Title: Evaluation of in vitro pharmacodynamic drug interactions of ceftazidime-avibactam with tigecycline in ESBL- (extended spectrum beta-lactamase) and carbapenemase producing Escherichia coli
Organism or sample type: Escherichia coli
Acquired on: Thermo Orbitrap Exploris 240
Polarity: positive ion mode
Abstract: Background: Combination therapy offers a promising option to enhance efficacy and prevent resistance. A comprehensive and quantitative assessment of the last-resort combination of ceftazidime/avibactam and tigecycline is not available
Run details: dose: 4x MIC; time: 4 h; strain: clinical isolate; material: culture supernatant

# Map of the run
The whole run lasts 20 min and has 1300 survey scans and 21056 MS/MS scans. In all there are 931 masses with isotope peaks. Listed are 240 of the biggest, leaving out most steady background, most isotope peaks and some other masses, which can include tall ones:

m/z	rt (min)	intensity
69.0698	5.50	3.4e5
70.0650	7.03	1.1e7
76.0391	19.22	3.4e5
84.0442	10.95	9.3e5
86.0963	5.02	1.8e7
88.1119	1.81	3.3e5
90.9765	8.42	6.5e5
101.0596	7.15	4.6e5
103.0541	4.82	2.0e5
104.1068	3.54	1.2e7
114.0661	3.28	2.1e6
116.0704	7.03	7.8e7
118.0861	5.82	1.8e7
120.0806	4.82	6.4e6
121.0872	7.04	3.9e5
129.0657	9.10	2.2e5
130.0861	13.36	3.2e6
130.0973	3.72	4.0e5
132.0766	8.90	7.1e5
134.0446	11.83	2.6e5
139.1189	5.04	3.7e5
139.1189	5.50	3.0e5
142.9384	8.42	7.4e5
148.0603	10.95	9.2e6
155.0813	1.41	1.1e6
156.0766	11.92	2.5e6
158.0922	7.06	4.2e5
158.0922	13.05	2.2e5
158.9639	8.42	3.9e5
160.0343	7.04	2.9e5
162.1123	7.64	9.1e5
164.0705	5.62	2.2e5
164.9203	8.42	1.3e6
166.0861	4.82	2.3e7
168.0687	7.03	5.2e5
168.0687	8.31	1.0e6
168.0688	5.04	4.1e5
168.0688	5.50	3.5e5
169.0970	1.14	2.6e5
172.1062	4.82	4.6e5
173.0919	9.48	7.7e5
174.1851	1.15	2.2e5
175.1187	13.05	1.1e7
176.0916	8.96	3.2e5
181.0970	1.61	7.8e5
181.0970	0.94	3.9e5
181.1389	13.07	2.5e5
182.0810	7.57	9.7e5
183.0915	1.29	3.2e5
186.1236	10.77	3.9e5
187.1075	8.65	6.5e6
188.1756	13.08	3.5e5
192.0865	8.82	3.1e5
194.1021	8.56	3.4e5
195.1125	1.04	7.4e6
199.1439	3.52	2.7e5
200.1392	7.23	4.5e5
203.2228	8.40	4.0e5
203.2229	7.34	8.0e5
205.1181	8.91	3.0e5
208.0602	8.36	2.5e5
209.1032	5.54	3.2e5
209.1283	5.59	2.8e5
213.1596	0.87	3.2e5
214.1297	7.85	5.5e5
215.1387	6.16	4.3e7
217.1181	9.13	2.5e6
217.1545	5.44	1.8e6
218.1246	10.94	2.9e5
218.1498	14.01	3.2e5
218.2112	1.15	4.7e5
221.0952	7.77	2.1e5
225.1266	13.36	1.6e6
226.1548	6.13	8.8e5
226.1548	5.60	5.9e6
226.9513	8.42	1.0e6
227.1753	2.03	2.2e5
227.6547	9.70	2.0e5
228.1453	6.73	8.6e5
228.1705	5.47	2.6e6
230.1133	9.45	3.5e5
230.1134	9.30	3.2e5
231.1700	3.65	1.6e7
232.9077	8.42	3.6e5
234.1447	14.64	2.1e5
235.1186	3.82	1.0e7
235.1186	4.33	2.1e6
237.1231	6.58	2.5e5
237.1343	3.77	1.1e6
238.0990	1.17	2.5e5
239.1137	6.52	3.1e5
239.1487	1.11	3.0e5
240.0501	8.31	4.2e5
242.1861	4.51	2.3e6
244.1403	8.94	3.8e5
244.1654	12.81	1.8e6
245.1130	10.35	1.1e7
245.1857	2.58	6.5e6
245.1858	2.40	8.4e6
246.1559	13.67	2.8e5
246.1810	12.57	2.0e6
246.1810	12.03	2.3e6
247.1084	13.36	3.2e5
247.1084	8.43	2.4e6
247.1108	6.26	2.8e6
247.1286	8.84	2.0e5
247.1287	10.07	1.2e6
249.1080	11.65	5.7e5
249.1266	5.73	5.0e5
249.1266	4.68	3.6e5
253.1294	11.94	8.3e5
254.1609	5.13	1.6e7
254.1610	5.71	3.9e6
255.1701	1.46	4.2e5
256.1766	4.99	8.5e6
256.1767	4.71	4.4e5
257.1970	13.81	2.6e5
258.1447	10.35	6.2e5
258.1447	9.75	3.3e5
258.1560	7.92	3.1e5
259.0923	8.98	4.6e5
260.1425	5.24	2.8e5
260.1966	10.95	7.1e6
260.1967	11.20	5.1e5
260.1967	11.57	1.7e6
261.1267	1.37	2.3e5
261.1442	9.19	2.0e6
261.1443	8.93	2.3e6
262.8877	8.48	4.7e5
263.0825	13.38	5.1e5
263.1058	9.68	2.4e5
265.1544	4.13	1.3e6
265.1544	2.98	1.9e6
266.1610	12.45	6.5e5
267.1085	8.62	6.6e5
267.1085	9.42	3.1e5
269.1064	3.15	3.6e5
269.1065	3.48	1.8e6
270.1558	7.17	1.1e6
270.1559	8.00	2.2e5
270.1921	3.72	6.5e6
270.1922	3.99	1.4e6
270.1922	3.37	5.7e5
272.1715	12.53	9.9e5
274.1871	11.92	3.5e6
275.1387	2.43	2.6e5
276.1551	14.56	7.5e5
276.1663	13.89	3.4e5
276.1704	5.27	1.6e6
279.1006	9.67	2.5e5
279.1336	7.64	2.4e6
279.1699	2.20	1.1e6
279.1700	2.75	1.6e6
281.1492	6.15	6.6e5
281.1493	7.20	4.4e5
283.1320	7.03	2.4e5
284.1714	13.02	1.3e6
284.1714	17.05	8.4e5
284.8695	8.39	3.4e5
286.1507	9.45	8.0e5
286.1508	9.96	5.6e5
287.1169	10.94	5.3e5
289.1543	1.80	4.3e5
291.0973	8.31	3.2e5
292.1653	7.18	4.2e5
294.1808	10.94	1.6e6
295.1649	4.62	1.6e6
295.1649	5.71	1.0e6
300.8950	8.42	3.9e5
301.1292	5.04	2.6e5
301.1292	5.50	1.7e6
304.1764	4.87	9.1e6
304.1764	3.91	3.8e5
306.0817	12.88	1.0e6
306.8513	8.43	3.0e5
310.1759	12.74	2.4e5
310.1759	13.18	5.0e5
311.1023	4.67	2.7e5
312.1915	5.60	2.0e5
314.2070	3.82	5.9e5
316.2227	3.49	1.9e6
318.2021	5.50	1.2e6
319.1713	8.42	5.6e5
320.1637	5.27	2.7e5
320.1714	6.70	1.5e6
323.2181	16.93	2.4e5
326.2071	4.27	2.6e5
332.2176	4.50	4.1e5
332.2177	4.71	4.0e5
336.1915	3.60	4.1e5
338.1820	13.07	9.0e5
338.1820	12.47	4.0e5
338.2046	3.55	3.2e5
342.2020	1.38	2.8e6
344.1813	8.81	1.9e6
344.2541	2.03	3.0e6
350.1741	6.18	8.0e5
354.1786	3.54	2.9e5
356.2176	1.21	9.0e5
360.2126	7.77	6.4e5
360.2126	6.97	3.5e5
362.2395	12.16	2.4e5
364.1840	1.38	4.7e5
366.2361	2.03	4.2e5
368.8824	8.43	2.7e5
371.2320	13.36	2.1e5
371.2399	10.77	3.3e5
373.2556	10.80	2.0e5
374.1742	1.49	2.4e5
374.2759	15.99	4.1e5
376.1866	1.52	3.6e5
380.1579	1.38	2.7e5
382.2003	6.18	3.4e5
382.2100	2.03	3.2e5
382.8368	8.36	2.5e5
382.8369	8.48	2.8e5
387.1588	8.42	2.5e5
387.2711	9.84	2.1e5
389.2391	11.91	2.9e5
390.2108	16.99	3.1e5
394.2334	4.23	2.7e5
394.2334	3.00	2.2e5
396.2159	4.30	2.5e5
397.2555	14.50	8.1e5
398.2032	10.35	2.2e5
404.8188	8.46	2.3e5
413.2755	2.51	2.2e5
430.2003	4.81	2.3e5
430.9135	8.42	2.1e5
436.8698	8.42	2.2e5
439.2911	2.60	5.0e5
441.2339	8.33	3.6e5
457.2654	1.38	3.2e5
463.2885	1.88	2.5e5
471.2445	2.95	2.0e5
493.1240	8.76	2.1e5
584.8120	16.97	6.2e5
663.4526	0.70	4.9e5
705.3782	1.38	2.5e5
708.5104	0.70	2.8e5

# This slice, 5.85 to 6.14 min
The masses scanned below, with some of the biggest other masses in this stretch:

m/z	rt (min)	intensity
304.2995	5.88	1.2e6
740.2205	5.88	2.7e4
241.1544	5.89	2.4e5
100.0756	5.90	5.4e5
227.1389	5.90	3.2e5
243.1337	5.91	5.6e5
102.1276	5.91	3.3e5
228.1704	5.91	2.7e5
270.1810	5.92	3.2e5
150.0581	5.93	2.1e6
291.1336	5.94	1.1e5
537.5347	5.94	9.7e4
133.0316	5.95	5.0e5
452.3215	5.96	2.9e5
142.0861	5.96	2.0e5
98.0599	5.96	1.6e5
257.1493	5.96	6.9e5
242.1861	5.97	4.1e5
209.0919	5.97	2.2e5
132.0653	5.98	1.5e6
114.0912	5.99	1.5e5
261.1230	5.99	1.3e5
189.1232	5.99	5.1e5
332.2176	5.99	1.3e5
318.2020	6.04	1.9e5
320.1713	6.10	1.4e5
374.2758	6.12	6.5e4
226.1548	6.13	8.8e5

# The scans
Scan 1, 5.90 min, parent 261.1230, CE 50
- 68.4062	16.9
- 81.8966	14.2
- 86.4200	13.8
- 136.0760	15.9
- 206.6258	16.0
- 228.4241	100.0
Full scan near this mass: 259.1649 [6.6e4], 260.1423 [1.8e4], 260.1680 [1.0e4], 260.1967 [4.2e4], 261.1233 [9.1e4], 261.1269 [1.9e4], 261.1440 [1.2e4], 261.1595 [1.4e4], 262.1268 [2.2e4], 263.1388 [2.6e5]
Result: The ion is C14H17N2O3+. A better scan would help confirm this. Some main peaks are unassigned, so the spectrum may be mixed.

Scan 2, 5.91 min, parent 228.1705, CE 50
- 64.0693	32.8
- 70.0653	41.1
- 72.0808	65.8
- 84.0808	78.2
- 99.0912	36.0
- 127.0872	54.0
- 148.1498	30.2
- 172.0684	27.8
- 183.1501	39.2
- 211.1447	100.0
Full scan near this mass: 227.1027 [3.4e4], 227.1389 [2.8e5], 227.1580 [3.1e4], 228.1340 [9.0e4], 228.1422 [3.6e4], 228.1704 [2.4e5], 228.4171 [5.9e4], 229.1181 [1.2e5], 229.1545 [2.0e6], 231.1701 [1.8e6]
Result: The ion is C11H22N3O2+.
Peaks: 70.0653 C4H8N+ | 72.0808 C4H10N+ | 84.0808 C5H10N+ | 99.0912 C5H11N2+ | 127.0872 C6H11N2O+ | 183.1501 C10H19N2O+ (CH3NO lost) | 211.1447 C11H19N2O2+ (NH3 lost)

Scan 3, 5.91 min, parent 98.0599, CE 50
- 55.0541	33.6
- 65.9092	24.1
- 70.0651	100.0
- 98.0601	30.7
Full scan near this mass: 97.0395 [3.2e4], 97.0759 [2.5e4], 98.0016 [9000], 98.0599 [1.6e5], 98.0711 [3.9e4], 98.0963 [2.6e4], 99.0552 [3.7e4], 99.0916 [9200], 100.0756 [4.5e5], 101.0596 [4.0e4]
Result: Ion C5H8NO+, likely [M+H]+ of C5H7NO; structure open.
Peaks: 55.0541 C4H7+ (HNCO lost) | 70.0651 C4H8N+ (CO lost) | 98.0601 precursor

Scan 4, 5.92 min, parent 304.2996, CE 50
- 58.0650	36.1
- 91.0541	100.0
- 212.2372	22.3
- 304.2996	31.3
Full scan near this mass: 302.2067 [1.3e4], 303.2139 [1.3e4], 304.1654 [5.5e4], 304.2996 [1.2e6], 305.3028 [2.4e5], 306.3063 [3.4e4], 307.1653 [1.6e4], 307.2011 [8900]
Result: The ion is C21H38N+.
Peaks: 58.0650 C3H8N+ | 91.0541 C7H7+ | 212.2372 C14H30N+ (C7H8 lost) | 304.2996 precursor

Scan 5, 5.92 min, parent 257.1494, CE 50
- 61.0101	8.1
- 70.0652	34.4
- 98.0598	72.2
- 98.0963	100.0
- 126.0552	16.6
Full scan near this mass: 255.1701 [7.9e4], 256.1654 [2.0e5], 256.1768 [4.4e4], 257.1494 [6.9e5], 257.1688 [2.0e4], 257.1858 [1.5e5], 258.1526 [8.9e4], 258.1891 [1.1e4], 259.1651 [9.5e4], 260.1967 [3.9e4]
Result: Ion C12H21N2O4+, likely [M+H]+ of C12H20N2O4; structure open.
Peaks: 70.0652 C4H8N+ | 98.0598 C5H8NO+ | 98.0963 C6H12N+ | 126.0552 C6H8NO2+

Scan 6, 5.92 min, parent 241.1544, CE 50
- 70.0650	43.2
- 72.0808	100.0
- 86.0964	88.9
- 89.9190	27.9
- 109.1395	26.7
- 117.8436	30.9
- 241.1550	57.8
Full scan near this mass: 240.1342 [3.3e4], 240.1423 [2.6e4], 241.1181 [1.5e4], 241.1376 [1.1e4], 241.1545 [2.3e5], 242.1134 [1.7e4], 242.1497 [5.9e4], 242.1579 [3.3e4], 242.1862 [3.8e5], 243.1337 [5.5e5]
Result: The ion is C12H21N2O3+.
Peaks: 70.0650 C4H8N+ | 72.0808 C4H10N+ | 86.0964 C5H12N+ | 241.1550 precursor

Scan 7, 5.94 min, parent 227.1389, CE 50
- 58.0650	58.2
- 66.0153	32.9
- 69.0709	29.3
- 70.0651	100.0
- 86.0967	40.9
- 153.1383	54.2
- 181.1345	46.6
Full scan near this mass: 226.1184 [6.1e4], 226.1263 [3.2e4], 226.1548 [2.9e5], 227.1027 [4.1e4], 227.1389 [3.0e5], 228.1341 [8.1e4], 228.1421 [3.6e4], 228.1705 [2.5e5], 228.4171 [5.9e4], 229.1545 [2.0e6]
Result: Ion C11H19N2O3+, likely [M+H]+ of C11H18N2O3; structure open.
Peaks: 58.0650 C3H8N+ | 70.0651 C4H8N+ | 86.0967 C5H12N+ | 153.1383 C9H17N2+ (C2H2O3 lost) | 181.1345 C10H17N2O+ (CH2O2 lost)
Candidates for C11H18N2O3 [M+H]+, with the chance of each: Staphyloamide A, CCC(C)C1NC(=O)C2(O)CCCN2C1=O (0.06) | cyclo(2-Hydroxy-Pro-Leu), CC(C)CC1NC(=O)C2(O)CCCN2C1=O (0.05) | CCC(C)C1NC(=O)C2CCC(O)N2C1=O (0.04) | something else (0.85)

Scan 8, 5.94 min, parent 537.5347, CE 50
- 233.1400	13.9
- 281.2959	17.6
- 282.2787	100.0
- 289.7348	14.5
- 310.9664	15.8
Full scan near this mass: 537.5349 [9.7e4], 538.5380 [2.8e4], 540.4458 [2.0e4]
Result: The ion is C34H69N2O2+.
Peaks: 281.2959 C18H37N2+ | 282.2787 C18H36NO+
Candidates for C34H68N2O2 [M+H]+, with the chance of each: N-[2-(hexadecanoylamino)ethyl]hexadecanamide, CCCCCCCCCCCCCCCC(=O)NCCNC(=O)CCCCCCCCCCCCCCC (0.30) | 2-hexyl-N-[2-(2-hexyldecanoylamino)ethyl]decanamide, CCCCCCCCC(CCCCCC)C(=O)NCCNC(=O)C(CCCCCC)CCCCCCCC (0.04) | something else (0.66)

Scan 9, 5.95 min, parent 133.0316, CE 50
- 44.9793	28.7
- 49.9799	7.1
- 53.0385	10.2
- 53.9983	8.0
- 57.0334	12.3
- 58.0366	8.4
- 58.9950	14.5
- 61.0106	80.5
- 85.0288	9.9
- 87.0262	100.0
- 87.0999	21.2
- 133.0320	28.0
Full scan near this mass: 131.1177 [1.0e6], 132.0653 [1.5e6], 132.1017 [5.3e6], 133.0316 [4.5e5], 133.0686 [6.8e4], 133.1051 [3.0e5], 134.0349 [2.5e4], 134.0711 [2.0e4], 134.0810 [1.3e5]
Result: The ion is C5H9O2S+.
Peaks: 44.9793 CHS+ (C4H8O2 lost) | 53.0385 C4H5+ (CH4O2S lost) | 57.0334 C3H5O+ (C2H4OS lost) | 58.9950 C2H3S+ (C3H6O2 lost) | 61.0106 C2H5S+ (C3H4O2 lost) | 85.0288 C4H5O2+ (CH4S lost) | 87.0262 C4H7S+ (CH2O2 lost) | 133.0320 precursor

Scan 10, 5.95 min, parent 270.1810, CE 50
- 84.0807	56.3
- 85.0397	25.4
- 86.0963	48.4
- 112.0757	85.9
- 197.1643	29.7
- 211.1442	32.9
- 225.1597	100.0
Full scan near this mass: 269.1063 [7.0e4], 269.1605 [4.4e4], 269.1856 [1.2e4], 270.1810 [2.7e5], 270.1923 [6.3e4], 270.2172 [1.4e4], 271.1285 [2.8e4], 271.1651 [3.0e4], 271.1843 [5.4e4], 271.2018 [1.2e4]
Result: The ion is C13H24N3O3+.
Peaks: 84.0807 C5H10N+ | 85.0397 C3H5N2O+ | 86.0963 C5H12N+ | 112.0757 C6H10NO+ | 197.1643 C11H21N2O+ (C2H3NO2 lost) | 211.1442 C11H19N2O2+ (C2H5NO lost) | 225.1597 C12H21N2O2+ (CH3NO lost)

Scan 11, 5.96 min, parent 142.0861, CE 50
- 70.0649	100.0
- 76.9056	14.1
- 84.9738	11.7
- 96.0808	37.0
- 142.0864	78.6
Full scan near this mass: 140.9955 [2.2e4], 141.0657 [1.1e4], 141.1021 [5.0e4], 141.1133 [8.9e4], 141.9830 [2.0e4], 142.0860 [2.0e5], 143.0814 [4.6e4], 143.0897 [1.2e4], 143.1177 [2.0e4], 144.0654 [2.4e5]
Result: The ion is C7H12NO2+.
Peaks: 70.0649 C4H8N+ (C3H4O2 lost) | 96.0808 C6H10N+ (CH2O2 lost) | 142.0864 precursor

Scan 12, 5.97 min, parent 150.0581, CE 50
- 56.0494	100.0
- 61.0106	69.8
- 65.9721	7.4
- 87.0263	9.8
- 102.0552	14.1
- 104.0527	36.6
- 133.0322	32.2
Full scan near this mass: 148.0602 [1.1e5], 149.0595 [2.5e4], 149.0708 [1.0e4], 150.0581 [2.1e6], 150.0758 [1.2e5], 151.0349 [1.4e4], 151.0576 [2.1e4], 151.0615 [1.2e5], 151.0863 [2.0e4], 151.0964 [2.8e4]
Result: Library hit: Methionine; C5H11NO2S; [M+H]+; CSCCC(N)C(=O)O. Isomers are not excluded.
Peaks: 56.0494 C3H6N+ (C2H6O2S lost) | 61.0106 C2H5S+ (C3H7NO2 lost) | 102.0552 C4H8NO2+ (CH4S lost) | 104.0527 C4H10NS+ (CH2O2 lost) | 133.0322 C5H9O2S+ (NH3 lost)

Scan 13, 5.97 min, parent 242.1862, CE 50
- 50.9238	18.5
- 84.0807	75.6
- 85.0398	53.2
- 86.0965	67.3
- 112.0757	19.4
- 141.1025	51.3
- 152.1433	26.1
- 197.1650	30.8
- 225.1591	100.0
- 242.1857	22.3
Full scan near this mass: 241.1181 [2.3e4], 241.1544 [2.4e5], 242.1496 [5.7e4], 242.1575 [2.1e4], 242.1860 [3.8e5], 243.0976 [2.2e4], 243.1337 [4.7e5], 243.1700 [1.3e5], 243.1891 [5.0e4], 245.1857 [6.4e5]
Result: Ion C12H24N3O2+, likely [M+H]+ of C12H23N3O2; structure open.
Peaks: 84.0807 C5H10N+ | 85.0398 C3H5N2O+ | 86.0965 C5H12N+ | 112.0757 C6H10NO+ | 141.1025 C7H13N2O+ | 152.1433 C10H18N+ (C2H6N2O2 lost) | 197.1650 C11H21N2O+ (CH3NO lost) | 225.1591 C12H21N2O2+ (NH3 lost) | 242.1857 precursor
Candidates for C12H23N3O2 [M+H]+, with the chance of each: 3-(4-aminobutyl)-6-(2-methylpropyl)piperazine-2,5-dione, CC(C)CC1NC(=O)C(CCCCN)NC1=O (0.34) | 3-(4-aminobutyl)-6-[(2S)-butan-2-yl]piperazine-2,5-dione, CCC(C)C1NC(=O)C(CCCCN)NC1=O (in silico) (0.12) | something else (0.54)

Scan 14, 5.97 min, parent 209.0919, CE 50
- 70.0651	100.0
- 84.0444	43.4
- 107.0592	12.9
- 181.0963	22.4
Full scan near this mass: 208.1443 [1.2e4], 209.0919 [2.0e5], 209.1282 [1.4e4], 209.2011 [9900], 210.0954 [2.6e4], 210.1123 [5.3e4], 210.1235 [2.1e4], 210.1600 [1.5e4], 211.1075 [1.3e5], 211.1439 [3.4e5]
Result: The ion is C10H13N2O3+.
Peaks: 70.0651 C4H8N+ | 84.0444 C4H6NO+ | 181.0963 C9H13N2O2+ (CO lost)
Candidates, with the chance of each: 1,7-diazatricyclo[7.3.0.03,7]dodecane-2,6,8-trione, O=C1C2CCC(=O)N2C(=O)C2CCCN12 as [M+H]+ (0.21) | Cyclo(Pro-Glu), O=C(O)CCC1NC(=O)C2CCCN2C1=O as [M+H-H2O]+ (0.10) | PyroGlu-Pro, O=C1CCC(C(=O)N2CCCC2C(=O)O)N1 as [M+H-H2O]+ (0.06) | something else (0.63)

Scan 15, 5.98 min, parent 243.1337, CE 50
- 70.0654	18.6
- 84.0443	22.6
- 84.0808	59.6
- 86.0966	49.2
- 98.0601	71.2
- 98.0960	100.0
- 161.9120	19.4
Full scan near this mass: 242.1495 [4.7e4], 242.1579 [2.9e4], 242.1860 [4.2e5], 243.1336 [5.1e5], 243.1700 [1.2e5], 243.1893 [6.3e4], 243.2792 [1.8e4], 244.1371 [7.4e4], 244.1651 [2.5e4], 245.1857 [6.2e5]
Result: The ion is C11H19N2O4+.
Peaks: 70.0654 C4H8N+ | 84.0443 C4H6NO+ | 84.0808 C5H10N+ | 86.0966 C5H12N+ | 98.0601 C5H8NO+ | 98.0960 C6H12N+

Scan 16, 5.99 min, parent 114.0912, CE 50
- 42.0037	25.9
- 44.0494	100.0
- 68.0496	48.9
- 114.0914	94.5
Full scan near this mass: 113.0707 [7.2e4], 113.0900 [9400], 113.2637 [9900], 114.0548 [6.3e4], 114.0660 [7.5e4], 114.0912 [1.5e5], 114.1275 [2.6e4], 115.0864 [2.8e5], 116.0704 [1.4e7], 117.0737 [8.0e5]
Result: Ion C6H12NO+, likely [M+H]+ of C6H11NO; structure open. The spectrum may be mixed.
Peaks: 44.0494 C2H6N+ (C4H6O lost) | 68.0496 C4H6N+ (C2H6O lost) | 114.0914 precursor

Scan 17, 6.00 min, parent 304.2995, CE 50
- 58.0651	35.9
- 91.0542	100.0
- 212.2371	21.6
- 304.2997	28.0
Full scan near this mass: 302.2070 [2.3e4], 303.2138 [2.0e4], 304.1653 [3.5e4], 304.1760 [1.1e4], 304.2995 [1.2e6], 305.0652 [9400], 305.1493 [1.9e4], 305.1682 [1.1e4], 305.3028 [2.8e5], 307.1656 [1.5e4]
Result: [M]+ of C21H38N: Benzododecinium, CCCCCCCCCCCC[N+](C)(C)Cc1ccccc1, or an isomer much like it.
Peaks: 58.0651 C3H8N+ | 91.0542 C7H7+ | 212.2371 C14H30N+ (C7H8 lost) | 304.2997 precursor

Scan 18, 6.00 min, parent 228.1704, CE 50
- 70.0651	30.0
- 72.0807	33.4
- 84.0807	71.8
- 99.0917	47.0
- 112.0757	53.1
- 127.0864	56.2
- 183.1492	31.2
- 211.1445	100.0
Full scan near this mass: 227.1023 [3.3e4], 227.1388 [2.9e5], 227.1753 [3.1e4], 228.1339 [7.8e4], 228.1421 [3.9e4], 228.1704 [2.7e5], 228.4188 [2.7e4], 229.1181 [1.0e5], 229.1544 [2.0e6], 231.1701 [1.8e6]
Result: The ion is C11H22N3O2+.
Peaks: 70.0651 C4H8N+ | 72.0807 C4H10N+ | 84.0807 C5H10N+ | 99.0917 C5H11N2+ | 112.0757 C6H10NO+ | 127.0864 C6H11N2O+ | 183.1492 C10H19N2O+ (CH3NO lost) | 211.1445 C11H19N2O2+ (NH3 lost)

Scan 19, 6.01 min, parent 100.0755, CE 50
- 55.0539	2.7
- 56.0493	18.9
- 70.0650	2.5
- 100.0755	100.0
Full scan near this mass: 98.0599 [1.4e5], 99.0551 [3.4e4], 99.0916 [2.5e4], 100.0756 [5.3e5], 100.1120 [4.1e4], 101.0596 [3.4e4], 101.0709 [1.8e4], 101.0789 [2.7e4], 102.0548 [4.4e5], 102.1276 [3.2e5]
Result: The ion is C5H10NO+.
Peaks: 55.0539 C4H7+ (CH3NO lost) | 56.0493 C3H6N+ (C2H4O lost) | 70.0650 C4H8N+ (CH2O lost) | 100.0755 precursor

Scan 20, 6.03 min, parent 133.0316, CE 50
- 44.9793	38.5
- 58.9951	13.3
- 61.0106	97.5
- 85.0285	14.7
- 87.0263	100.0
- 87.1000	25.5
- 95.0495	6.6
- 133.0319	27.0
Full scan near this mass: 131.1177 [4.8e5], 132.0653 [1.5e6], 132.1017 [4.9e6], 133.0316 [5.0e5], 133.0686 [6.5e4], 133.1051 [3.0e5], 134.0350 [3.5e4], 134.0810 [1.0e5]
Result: The ion is C5H9O2S+.
Peaks: 44.9793 CHS+ (C4H8O2 lost) | 58.9951 C2H3S+ (C3H6O2 lost) | 61.0106 C2H5S+ (C3H4O2 lost) | 85.0285 C4H5O2+ (CH4S lost) | 87.0263 C4H7S+ (CH2O2 lost) | 133.0319 precursor

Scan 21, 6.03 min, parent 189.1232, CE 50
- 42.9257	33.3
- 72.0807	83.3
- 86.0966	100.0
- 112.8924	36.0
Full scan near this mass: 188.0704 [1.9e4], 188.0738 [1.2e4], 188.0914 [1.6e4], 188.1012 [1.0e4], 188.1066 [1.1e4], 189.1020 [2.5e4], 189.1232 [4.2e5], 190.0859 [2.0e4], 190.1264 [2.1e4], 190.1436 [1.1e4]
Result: The ion is C8H17N2O3+.
Peaks: 72.0807 C4H10N+ | 86.0966 C5H12N+

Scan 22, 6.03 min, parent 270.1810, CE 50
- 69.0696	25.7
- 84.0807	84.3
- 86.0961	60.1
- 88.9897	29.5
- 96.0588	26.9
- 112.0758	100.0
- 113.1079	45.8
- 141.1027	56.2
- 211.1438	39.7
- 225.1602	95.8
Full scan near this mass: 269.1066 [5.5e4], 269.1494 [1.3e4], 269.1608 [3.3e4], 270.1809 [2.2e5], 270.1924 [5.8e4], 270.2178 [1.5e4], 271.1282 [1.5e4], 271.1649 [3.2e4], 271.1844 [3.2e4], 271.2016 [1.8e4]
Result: The ion is C13H24N3O3+. Class: Carboxylic acids and derivatives.
Peaks: 69.0696 C5H9+ | 84.0807 C5H10N+ | 86.0961 C5H12N+ | 112.0758 C6H10NO+ | 113.1079 C6H13N2+ | 141.1027 C7H13N2O+ | 211.1438 C11H19N2O2+ (C2H5NO lost) | 225.1602 C12H21N2O2+ (CH3NO lost)

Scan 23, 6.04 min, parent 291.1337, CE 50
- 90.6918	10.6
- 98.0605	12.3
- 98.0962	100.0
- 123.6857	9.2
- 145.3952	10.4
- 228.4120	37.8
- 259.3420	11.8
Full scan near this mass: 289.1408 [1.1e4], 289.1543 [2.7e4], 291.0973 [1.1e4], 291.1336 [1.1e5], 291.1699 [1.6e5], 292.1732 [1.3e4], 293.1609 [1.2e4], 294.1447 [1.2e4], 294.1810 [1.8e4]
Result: Ion C15H19N2O4+, likely [M+H]+ of C15H18N2O4; structure open. The spectrum may be mixed.
Peaks: 98.0605 C5H8NO+ | 98.0962 C6H12N+

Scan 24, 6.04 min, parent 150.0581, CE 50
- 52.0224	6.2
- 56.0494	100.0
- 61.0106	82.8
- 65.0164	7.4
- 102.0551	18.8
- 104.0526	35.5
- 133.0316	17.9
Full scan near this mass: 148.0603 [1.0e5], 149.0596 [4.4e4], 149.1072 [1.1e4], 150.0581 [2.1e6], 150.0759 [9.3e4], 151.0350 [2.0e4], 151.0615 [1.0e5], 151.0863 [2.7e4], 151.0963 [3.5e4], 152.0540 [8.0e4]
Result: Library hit: Methionine; C5H11NO2S; [M+H]+; CSCCC(N)C(=O)O. Stereochemistry is not determined.
Peaks: 56.0494 C3H6N+ (C2H6O2S lost) | 61.0106 C2H5S+ (C3H7NO2 lost) | 102.0551 C4H8NO2+ (CH4S lost) | 104.0526 C4H10NS+ (CH2O2 lost) | 133.0316 C5H9O2S+ (NH3 lost)

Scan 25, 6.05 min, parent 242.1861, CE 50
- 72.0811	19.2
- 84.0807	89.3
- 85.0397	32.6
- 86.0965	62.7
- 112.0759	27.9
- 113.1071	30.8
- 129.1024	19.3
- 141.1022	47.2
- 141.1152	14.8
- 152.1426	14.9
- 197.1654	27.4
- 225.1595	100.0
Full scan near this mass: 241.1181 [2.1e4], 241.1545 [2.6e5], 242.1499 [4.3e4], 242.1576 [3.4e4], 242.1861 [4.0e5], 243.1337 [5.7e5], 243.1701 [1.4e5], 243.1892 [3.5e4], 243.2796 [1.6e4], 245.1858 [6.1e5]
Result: Ion C12H24N3O2+, likely [M+H]+ of C12H23N3O2; structure open.
Peaks: 72.0811 C4H10N+ | 84.0807 C5H10N+ | 85.0397 C3H5N2O+ | 86.0965 C5H12N+ | 112.0759 C6H10NO+ | 113.1071 C6H13N2+ | 129.1024 C6H13N2O+ | 141.1022 C7H13N2O+ | 152.1426 C10H18N+ (C2H6N2O2 lost) | 197.1654 C11H21N2O+ (CH3NO lost) | 225.1595 C12H21N2O2+ (NH3 lost)
Candidates for C12H23N3O2 [M+H]+, with the chance of each: 3-(4-aminobutyl)-6-(2-methylpropyl)piperazine-2,5-dione, CC(C)CC1NC(=O)C(CCCCN)NC1=O (0.23) | 3-(4-aminobutyl)-6-[(2S)-butan-2-yl]piperazine-2,5-dione, CCC(C)C1NC(=O)C(CCCCN)NC1=O (in silico) (0.10) | something else (0.67)

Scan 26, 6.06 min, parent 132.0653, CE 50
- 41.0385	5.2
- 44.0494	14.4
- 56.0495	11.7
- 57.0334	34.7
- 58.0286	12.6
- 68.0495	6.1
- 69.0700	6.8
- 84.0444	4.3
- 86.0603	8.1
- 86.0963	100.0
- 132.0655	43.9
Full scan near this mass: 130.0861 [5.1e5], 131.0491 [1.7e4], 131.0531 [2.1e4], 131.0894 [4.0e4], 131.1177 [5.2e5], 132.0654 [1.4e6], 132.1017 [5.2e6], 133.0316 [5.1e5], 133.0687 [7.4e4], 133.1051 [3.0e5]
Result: The ion is C5H10NO3+. The spectrum may be mixed.

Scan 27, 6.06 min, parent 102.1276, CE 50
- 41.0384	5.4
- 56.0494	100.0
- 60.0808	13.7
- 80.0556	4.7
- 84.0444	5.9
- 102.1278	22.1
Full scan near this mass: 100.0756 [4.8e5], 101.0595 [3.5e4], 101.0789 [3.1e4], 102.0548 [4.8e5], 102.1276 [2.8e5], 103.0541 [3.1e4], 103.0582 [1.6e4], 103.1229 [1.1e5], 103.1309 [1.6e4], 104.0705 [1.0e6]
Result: Ion C6H16N+, likely [M+H]+ of C6H15N; structure open. The spectrum may be mixed.

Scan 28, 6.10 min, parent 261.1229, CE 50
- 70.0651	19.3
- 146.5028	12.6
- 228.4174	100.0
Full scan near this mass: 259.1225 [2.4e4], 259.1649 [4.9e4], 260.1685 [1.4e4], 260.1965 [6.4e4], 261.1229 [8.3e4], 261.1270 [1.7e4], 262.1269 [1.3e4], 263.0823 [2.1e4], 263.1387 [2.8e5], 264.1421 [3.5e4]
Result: Ion formula probably C14H17N2O3+. A better scan would help confirm this. Some main peaks are unassigned, so the spectrum may be mixed.

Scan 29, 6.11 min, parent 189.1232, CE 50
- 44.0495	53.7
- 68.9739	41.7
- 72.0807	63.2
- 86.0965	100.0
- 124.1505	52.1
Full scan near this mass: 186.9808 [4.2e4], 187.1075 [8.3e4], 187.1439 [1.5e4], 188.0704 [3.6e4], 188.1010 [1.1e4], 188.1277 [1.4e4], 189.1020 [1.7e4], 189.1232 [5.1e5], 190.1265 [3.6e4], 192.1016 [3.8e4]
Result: Ion C8H17N2O3+, likely [M+H]+ of C8H16N2O3; structure open.
Peaks: 44.0495 C2H6N+ | 72.0807 C4H10N+ | 86.0965 C5H12N+

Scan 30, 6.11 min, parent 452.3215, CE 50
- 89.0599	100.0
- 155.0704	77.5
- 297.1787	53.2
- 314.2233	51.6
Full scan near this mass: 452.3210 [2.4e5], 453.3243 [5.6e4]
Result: Ion formula probably C22H46NO8+. A better scan would help confirm this.
Peaks: 89.0599 C4H9O2+ | 155.0704 C8H11O3+

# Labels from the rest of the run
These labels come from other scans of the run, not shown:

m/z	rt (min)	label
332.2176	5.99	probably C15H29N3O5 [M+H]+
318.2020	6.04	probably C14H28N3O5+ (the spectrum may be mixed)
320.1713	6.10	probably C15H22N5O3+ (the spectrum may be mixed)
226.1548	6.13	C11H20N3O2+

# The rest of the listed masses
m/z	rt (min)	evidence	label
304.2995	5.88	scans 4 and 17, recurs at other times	Benzododecinium or an isomer, C21H38N [M]+, usually a lab contaminant (perhaps background, or a peak's tail)
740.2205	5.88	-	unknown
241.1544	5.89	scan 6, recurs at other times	C12H21N2O3+ (perhaps background, or a peak's tail)
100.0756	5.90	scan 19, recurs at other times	C5H10NO+ (perhaps background, or a peak's tail)
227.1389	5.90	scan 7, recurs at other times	probably C11H18N2O3 [M+H]+ (perhaps background, or a peak's tail)
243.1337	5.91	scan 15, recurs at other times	C11H19N2O4+ (perhaps background, or a peak's tail)
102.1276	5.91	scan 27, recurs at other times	probably C6H15N [M+H]+ (the spectrum may be mixed) (perhaps background, or a peak's tail)
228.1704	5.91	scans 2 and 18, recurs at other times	C11H22N3O2+ (perhaps background, or a peak's tail)
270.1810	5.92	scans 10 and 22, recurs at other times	C13H24N3O3+ (perhaps background, or a peak's tail)
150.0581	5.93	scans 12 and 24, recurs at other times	putatively Methionine, C5H11NO2S [M+H]+ (perhaps background, or a peak's tail)
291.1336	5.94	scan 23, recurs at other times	probably C15H18N2O4 [M+H]+ (the spectrum may be mixed) (perhaps background, or a peak's tail)
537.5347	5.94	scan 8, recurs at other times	C34H69N2O2+ (perhaps background, or a peak's tail)
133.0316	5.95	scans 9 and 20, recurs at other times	C5H9O2S+ (perhaps background, or a peak's tail)
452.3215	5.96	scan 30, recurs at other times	tentatively C22H46NO8+ (perhaps background, or a peak's tail)
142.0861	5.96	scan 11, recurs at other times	C7H12NO2+ (perhaps background, or a peak's tail)
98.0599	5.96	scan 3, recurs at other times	probably C5H7NO [M+H]+ (perhaps background, or a peak's tail)
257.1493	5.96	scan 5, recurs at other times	probably C12H20N2O4 [M+H]+ (perhaps background, or a peak's tail)
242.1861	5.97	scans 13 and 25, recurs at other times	probably C12H23N3O2 [M+H]+ (perhaps background, or a peak's tail)
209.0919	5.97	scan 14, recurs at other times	C10H13N2O3+ (perhaps background, or a peak's tail)
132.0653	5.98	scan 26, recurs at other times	probably C5H10NO3+ (the spectrum may be mixed) (perhaps background, or a peak's tail)
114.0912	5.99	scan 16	probably C6H11NO [M+H]+ (the spectrum may be mixed)
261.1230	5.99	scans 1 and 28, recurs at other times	probably C14H17N2O3+ (the spectrum may be mixed) (perhaps background, or a peak's tail)
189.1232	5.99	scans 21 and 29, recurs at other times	probably C8H16N2O3 [M+H]+ (perhaps background, or a peak's tail)
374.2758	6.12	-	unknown